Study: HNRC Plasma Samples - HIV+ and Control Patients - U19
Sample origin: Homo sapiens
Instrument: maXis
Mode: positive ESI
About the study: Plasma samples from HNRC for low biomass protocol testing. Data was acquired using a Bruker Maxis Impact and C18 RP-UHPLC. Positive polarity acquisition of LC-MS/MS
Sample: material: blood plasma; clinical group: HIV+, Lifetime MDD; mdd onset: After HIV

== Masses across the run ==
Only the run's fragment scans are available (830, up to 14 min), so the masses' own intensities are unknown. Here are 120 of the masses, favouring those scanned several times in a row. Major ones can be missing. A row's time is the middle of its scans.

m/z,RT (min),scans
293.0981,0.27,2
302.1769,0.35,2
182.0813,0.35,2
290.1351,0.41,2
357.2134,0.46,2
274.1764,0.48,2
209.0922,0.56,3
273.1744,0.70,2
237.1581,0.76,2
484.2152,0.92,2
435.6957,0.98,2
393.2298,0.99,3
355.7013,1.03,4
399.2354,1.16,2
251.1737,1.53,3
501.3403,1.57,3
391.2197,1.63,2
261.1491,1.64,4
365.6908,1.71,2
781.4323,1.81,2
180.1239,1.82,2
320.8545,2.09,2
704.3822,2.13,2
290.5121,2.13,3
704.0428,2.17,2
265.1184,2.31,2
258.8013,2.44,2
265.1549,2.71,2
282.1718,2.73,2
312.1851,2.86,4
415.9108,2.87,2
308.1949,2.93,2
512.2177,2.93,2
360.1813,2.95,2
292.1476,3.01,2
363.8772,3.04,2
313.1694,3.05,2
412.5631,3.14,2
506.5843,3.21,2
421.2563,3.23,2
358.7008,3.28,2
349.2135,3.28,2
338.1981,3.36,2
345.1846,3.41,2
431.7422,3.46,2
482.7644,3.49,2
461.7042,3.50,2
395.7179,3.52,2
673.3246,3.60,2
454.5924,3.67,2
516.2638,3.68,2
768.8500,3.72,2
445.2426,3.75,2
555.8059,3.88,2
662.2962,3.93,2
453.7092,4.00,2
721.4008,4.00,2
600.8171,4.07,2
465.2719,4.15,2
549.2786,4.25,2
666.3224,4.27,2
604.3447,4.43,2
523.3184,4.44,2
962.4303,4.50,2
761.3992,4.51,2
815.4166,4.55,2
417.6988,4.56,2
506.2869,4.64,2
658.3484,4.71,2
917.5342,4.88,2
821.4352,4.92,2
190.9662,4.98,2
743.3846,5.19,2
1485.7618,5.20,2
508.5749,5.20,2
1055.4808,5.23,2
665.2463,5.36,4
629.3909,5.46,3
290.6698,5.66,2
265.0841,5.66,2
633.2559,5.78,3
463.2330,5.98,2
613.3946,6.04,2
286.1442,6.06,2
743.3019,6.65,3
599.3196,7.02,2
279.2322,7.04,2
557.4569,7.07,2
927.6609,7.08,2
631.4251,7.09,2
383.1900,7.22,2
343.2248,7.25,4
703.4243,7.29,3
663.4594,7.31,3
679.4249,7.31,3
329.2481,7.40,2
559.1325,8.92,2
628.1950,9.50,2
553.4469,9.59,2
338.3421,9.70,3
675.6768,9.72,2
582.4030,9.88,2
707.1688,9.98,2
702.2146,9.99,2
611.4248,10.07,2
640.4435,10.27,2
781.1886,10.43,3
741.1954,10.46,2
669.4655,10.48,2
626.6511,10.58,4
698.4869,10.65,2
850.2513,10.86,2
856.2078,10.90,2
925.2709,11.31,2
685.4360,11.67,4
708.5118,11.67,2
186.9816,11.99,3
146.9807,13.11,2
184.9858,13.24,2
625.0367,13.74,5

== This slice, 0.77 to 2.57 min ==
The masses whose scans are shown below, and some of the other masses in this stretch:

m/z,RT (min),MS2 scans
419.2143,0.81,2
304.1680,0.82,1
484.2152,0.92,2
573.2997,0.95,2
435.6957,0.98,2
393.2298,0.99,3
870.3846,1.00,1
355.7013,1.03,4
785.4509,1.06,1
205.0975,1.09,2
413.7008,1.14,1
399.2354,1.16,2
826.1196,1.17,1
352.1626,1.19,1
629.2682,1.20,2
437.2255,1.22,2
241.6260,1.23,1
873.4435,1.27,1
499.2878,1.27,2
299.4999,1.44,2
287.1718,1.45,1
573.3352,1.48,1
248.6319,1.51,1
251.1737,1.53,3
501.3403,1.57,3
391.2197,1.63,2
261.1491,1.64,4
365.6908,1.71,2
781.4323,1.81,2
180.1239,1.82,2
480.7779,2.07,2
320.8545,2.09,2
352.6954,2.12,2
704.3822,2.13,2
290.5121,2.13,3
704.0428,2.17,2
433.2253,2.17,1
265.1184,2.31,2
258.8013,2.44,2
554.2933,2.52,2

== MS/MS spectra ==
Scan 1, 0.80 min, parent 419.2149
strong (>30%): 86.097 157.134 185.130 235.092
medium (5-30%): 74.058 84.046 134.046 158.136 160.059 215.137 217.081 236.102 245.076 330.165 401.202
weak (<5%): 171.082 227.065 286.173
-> Ion C17H31N4O8+, likely [M+H]+ of C17H30N4O8; structure open. Confidence 0.97. Class: Polypeptides.
Peaks:
- 401.202 C17H29N4O7+ (loss of H2O)
- 330.165 C14H24N3O6+ (loss of C3H7NO2)
- 235.092 C8H15N2O6+ (loss of C9H16N2O2)
- 157.134 C8H17N2O+
- 134.046 C4H8NO4+
- 86.097 C5H12N+

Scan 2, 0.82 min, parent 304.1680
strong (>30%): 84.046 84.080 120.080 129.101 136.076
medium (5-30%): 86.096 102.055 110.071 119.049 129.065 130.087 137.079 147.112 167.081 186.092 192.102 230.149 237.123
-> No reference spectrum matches. No confident formula. Fragments with one fitting formula: 136.076 C8H10NO+, 130.087 C6H12NO2+, 110.071 C5H8N3+, 102.055 C4H8NO2+. Often a marker: 136.076 (tyrosine immonium); isomers are possible.

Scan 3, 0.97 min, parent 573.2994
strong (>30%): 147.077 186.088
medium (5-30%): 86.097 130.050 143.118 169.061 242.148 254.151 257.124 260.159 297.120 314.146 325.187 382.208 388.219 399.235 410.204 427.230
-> [M+H]+ of C23H40N8O9; a weak lead is CCC(C)C(NC(=O)CNC(=O)C(N)CCC(N)=O)C(=O)NC(C)C(=O)NCC(=O)NC(CCC(N)=O)C(=O)O or something close to it. Confidence 0.51. Class: Polypeptides.
Peaks:
- 427.230 C18H31N6O6+ (loss of C5H10N2O3)
- 410.204 C18H28N5O6+ (loss of C5H13N3O3)
- 388.219 C16H30N5O6+ (loss of C7H11N3O3)
- 257.124 C9H21O8+
- 254.151 C12H20N3O3+
- 242.148 C9H18N6O2+•
- 186.088 C7H12N3O3+
- 169.061 C7H9N2O3+
- 147.077 C5H11N2O3+
- 143.118 C7H15N2O+
- 130.050 C5H8NO3+
- 86.097 C5H12N+

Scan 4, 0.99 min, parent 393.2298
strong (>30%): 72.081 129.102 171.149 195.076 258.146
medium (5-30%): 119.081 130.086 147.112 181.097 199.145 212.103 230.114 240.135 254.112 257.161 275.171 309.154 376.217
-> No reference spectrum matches. No confident formula. Fragments with one fitting formula: 171.149 C9H19N2O+, 130.086 C6H12NO2+, 129.102 C6H13N2O+, 119.081 C4H11N2O2+.

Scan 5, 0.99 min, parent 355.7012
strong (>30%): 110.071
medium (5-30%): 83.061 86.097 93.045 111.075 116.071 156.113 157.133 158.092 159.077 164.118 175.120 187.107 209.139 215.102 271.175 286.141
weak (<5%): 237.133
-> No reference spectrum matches. No confident formula. Fragments with one fitting formula: 116.071 C5H10NO2+, 110.071 C5H8N3+, 93.045 C5H5N2+, 86.097 C5H12N+. Often a marker: 110.071 (histidine immonium); isomers are possible.

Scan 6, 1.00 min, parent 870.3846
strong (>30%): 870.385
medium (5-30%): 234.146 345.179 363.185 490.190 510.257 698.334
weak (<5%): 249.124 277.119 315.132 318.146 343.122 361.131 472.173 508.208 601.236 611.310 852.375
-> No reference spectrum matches. No confident formula. Precursor loses H2O to 852.375.

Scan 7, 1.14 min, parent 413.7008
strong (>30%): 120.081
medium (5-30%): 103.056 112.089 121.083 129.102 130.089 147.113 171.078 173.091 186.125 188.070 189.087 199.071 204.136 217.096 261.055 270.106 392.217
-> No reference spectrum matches. No confident formula. Fragments with one fitting formula: 147.113 C6H15N2O2+, 129.102 C6H13N2O+, 120.081 C8H10N+. Often a marker: 120.081 (phenylalanine immonium); isomers are possible.

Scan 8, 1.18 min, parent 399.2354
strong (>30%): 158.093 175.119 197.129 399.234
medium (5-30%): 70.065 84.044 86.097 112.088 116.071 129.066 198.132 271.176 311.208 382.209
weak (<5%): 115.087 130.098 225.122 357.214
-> Ion C17H31N6O5+, likely [M+H]+ of C17H30N6O5; structure open. Confidence 0.98.
Peaks:
- 399.234 C17H31N6O5+ precursor
- 382.209 C17H28N5O5+ (loss of NH3)
- 357.214 C16H29N4O5+ (loss of CH2N2)
- 311.208 C15H27N4O3+ (loss of C2H4N2O2)
- 271.176 C12H23N4O3+ (loss of C5H8N2O2)
- 197.129 C10H17N2O2+
- 175.119 C6H15N4O2+
- 158.093 C6H12N3O2+
- 130.098 C5H12N3O+
- 129.066 C5H9N2O2+
- 116.071 C5H10NO2+
- 115.087 C5H11N2O+
- 112.088 C5H10N3+
- 86.097 C5H12N+
- 84.044 C4H6NO+
- 70.065 C4H8N+
Possible structures for C17H30N6O5 [M+H]+ (probability):
- 0.45 CC(C)CC(NC(=O)C1CCC(=O)N1)C(=O)NC(CCCN=C(N)N)C(=O)O
- 0.12 Pyroglutamylisoleucylarginine, CCC(C)C(NC(=O)C1CCC(=O)N1)C(=O)NC(CCCN=C(N)N)C(=O)O
- 0.43 none of these

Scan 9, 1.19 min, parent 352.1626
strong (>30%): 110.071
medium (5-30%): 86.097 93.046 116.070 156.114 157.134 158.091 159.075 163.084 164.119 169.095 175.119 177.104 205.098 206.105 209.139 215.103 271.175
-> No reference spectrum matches. Formula candidates: C13H27N3O6P+ 0.09. Precursor loses C6H10O4 to 206.105. Fragments with one fitting formula: 157.134 C8H17N2O+, 116.070 C5H10NO2+, 110.071 C5H8N3+. Often a marker: 110.071 (histidine immonium); isomers are possible.

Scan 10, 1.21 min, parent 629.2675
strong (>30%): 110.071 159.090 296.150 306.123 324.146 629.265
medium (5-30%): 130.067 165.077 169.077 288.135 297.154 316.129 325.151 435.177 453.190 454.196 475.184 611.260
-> Ion C28H37N8O9+, likely [M+H]+ of C28H36N8O9; structure open. Confidence 0.95.
Peaks:
- 629.265 C28H37N8O9+ precursor
- 611.260 C28H35N8O8+ (loss of H2O)
- 475.184 C22H27N4O8+ (loss of C6H10N4O)
- 324.146 C17H18N5O2+
- 316.129 C16H18N3O4+
- 306.123 C18H16N3O2+
- 288.135 C15H18N3O3+
- 169.077 C11H9N2+
- 110.071 C5H8N3+
Possible structures for C28H36N8O9 [M+H]+ (probability):
- 0.22 CC(NC(=O)C(CO)NC(=O)C(CCC(=O)O)NC(=O)C(Cc1c[nH]c2ccccc12)NC(=O)C(N)Cc1cnc[nH]1)C(=O)O (in silico)
- 0.78 none of these

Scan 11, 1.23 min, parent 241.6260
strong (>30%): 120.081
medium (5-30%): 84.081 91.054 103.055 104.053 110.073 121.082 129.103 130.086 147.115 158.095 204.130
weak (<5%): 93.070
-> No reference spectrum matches. No confident formula.

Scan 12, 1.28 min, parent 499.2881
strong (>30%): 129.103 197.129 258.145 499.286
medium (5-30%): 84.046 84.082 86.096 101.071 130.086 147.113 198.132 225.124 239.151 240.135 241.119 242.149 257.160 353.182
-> Ion C22H39N6O7+, likely [M+H]+ of C22H38N6O7; structure open. Confidence 0.94. Class: Polypeptides.
Peaks:
- 499.286 C22H39N6O7+ precursor
- 353.182 C16H25N4O5+ (loss of C6H14N2O2)
- 258.145 C11H20N3O4+
- 257.160 C11H21N4O3+
- 242.149 C11H20N3O3+
- 240.135 C11H18N3O3+
- 239.151 C11H19N4O2+
- 225.124 C11H17N2O3+
- 197.129 C10H17N2O2+
- 147.113 C6H15N2O2+
- 130.086 C6H12NO2+
- 129.103 C6H13N2O+
- 101.071 C4H9N2O+
- 86.096 C5H12N+
Possible structures for C22H38N6O7 [M+H]+ (probability):
- 0.09 CC(C)CC(NC(=O)C1CCC(=O)N1)C(=O)NC(CCC(N)=O)C(=O)NC(CCCCN)C(=O)O (in silico)
- 0.08 CCC(C)C(NC(=O)C1CCC(=O)N1)C(=O)NC(CCC(N)=O)C(=O)NC(CCCCN)C(=O)O (in silico)
- 0.83 none of these

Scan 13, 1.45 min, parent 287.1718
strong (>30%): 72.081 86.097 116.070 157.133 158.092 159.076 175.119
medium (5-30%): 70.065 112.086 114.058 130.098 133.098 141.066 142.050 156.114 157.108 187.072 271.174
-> Ion formula probably C12H23N4O4+. Confidence 0.54.
Peaks:
- 187.072 C7H11N2O4+ (loss of C5H12N2)
- 175.119 C6H15N4O2+ (loss of C6H8O2)
- 159.076 C6H11N2O3+ (loss of C6H12N2O)
- 158.092 C6H12N3O2+ (loss of C6H11NO2)
- 157.133 C8H17N2O+ (loss of C4H6N2O3)
- 157.108 C6H13N4O+ (loss of C6H10O3)
- 156.114 C7H14N3O+ (loss of C5H9NO3)
- 142.050 C6H8NO3+ (loss of C6H15N3O)
- 141.066 C6H9N2O2+ (loss of C6H14N2O2)
- 133.098 C5H13N2O2+ (loss of C7H10N2O2)
- 130.098 C5H12N3O+ (loss of C7H11NO3)
- 116.070 C5H10NO2+ (loss of C7H13N3O2)
- 112.086 C5H10N3+ (loss of C7H13NO4)
- 86.097 C5H12N+
- 72.081 C4H10N+
- 70.065 C4H8N+

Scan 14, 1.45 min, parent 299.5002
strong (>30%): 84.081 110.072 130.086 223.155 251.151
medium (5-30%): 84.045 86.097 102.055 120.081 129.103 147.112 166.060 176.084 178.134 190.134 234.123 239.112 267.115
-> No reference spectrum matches. No confident formula. Fragments with one fitting formula: 84.081 C5H10N+, 84.045 C4H6NO+. Often a marker: 84.081 (lysine or pipecolate immonium), 84.045 (glutamate or glutamine fragment); isomers are possible.

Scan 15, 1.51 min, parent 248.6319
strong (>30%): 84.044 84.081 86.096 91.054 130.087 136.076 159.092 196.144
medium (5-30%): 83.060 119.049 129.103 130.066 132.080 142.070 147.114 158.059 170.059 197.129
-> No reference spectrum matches. No confident formula.

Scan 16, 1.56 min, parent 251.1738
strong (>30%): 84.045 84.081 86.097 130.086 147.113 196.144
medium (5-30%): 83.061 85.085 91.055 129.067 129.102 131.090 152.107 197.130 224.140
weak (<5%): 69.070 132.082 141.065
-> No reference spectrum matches. No confident formula. Fragments with one fitting formula: 152.107 C9H14NO+, 147.113 C6H15N2O2+, 130.086 C6H12NO2+, 129.102 C6H13N2O+, 84.081 C5H10N+, 84.045 C4H6NO+, 83.061 C4H7N2+. Often a marker: 84.081 (lysine or pipecolate immonium), 84.045 (glutamate or glutamine fragment); isomers are possible.

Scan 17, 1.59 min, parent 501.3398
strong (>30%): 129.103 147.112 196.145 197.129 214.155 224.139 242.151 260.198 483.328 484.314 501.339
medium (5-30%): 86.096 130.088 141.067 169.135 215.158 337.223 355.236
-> Ion C23H45N6O6+, likely [M+H]+ of C23H44N6O6; structure open. Confidence 0.99. Class: Polypeptides.
Peaks:
- 501.339 C23H45N6O6+ precursor
- 484.314 C23H42N5O6+ (loss of NH3)
- 483.328 C23H43N6O5+ (loss of H2O)
- 337.223 C17H29N4O3+ (loss of C6H16N2O3)
- 224.139 C11H18N3O2+
- 214.155 C10H20N3O2+
- 197.129 C10H17N2O2+
- 196.145 C10H18N3O+
- 169.135 C9H17N2O+
- 147.112 C6H15N2O2+
- 141.067 C6H9N2O2+
- 129.103 C6H13N2O+
- 86.096 C5H12N+

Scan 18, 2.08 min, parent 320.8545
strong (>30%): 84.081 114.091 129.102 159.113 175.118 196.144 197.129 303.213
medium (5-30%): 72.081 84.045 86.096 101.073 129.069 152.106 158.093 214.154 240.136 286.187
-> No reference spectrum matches. No confident formula. Fragments with one fitting formula: 86.096 C5H12N+, 84.081 C5H10N+, 72.081 C4H10N+. Often a marker: 86.096 (leucine or isoleucine immonium), 84.081 (lysine or pipecolate immonium); isomers are possible.

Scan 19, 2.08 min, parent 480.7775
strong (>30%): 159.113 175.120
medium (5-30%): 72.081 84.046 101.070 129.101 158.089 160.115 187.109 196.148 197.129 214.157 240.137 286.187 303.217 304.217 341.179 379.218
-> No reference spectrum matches. No confident formula. Fragments with one fitting formula: 159.113 C7H15N2O2+, 101.070 C4H9N2O+, 72.081 C4H10N+.

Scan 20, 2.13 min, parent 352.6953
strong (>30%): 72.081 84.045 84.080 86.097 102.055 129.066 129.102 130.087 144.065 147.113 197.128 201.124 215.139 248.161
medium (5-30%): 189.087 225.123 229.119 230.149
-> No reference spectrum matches. No confident formula. Fragments with one fitting formula: 147.113 C6H15N2O2+, 130.087 C6H12NO2+, 129.102 C6H13N2O+, 129.066 C5H9N2O2+, 102.055 C4H8NO2+, 86.097 C5H12N+, 84.080 C5H10N+, 72.081 C4H10N+. Often a marker: 86.097 (leucine or isoleucine immonium), 84.080 (lysine or pipecolate immonium); isomers are possible.

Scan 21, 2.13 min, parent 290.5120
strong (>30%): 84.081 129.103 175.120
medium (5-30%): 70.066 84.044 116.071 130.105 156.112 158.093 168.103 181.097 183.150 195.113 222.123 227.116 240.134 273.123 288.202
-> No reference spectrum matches. No confident formula. Fragments with one fitting formula: 84.081 C5H10N+, 84.044 C4H6NO+, 70.066 C4H8N+. Often a marker: 84.081 (lysine or pipecolate immonium), 84.044 (glutamate or glutamine fragment), 70.066 (proline immonium); isomers are possible.

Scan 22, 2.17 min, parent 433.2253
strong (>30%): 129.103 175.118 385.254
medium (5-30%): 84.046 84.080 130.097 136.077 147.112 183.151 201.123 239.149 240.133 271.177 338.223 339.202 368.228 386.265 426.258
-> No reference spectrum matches. No confident formula. Fragments with one fitting formula: 130.097 C5H12N3O+, 129.103 C6H13N2O+.

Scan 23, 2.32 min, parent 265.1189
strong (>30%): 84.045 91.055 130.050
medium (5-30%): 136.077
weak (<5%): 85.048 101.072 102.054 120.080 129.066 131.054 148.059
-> Level 2: Phenylacetylglutamine | C13H16N2O4 | [M+H]+ | N=C(O)CCC(N=C(O)Cc1ccccc1)C(=O)O.
Peaks:
- 130.050 C5H8NO3+ (loss of C8H9NO)
- 129.066 C5H9N2O2+ (loss of C8H8O2)
- 101.072 C4H9N2O+ (loss of C9H8O3)
- 91.055 C7H7+ benzyl/tropylium
- 84.045 C4H6NO+ (loss of C9H11NO3)

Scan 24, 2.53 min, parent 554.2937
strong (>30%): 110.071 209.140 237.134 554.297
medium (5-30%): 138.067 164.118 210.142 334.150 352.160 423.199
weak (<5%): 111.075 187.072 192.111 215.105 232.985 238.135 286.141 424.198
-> Ion C24H40N7O8+, likely [M+H]+ of C24H39N7O8; structure open. Confidence 0.88.
Peaks:
- 554.297 C24H40N7O8+ precursor
- 423.199 C18H27N6O6+ (loss of C6H13NO2)
- 334.150 C14H24NO8+
- 215.105 C10H11N6+
- 209.140 C10H17N4O+
- 187.072 C7H11N2O4+
- 164.118 C9H14N3+
- 110.071 C5H8N3+

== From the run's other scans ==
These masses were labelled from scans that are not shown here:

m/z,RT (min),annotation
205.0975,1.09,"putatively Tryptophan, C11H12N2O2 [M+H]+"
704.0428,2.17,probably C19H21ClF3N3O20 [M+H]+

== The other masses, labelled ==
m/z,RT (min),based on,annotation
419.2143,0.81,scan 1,probably C17H30N4O8 [M+H]+
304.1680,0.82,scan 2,unlabelled
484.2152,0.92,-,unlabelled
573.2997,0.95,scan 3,"tentatively CCC(C)C(NC(=O)CNC(=O)C(N)CCC(N)=O)C(=O)NC(C)C(=O)NCC(=O)NC(CCC(N)=O)C(=O)O or an isomer, C23H40N8O9 [M+H]+"
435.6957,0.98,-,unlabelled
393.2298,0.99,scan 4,unlabelled
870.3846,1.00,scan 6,unlabelled
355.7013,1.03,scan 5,unlabelled
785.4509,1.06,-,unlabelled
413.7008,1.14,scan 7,unlabelled
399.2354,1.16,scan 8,probably C17H30N6O5 [M+H]+
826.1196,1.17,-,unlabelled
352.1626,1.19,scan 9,unlabelled
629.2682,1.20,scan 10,probably C28H36N8O9 [M+H]+
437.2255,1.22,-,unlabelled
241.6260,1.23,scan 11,unlabelled
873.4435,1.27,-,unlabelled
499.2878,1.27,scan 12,probably C22H38N6O7 [M+H]+
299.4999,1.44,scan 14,unlabelled
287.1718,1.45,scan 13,tentatively C12H23N4O4+
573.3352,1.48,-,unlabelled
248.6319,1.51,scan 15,unlabelled
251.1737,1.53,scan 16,unlabelled
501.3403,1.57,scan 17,probably C23H44N6O6 [M+H]+
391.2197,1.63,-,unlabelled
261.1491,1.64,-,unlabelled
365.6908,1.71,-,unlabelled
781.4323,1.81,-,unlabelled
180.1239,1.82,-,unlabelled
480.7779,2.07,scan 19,unlabelled
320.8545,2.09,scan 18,unlabelled
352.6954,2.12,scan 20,unlabelled
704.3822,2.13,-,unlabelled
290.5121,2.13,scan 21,unlabelled
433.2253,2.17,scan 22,unlabelled
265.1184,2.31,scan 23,"putatively Phenylacetylglutamine, C13H16N2O4 [M+H]+"
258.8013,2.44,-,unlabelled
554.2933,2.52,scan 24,probably C24H39N7O8 [M+H]+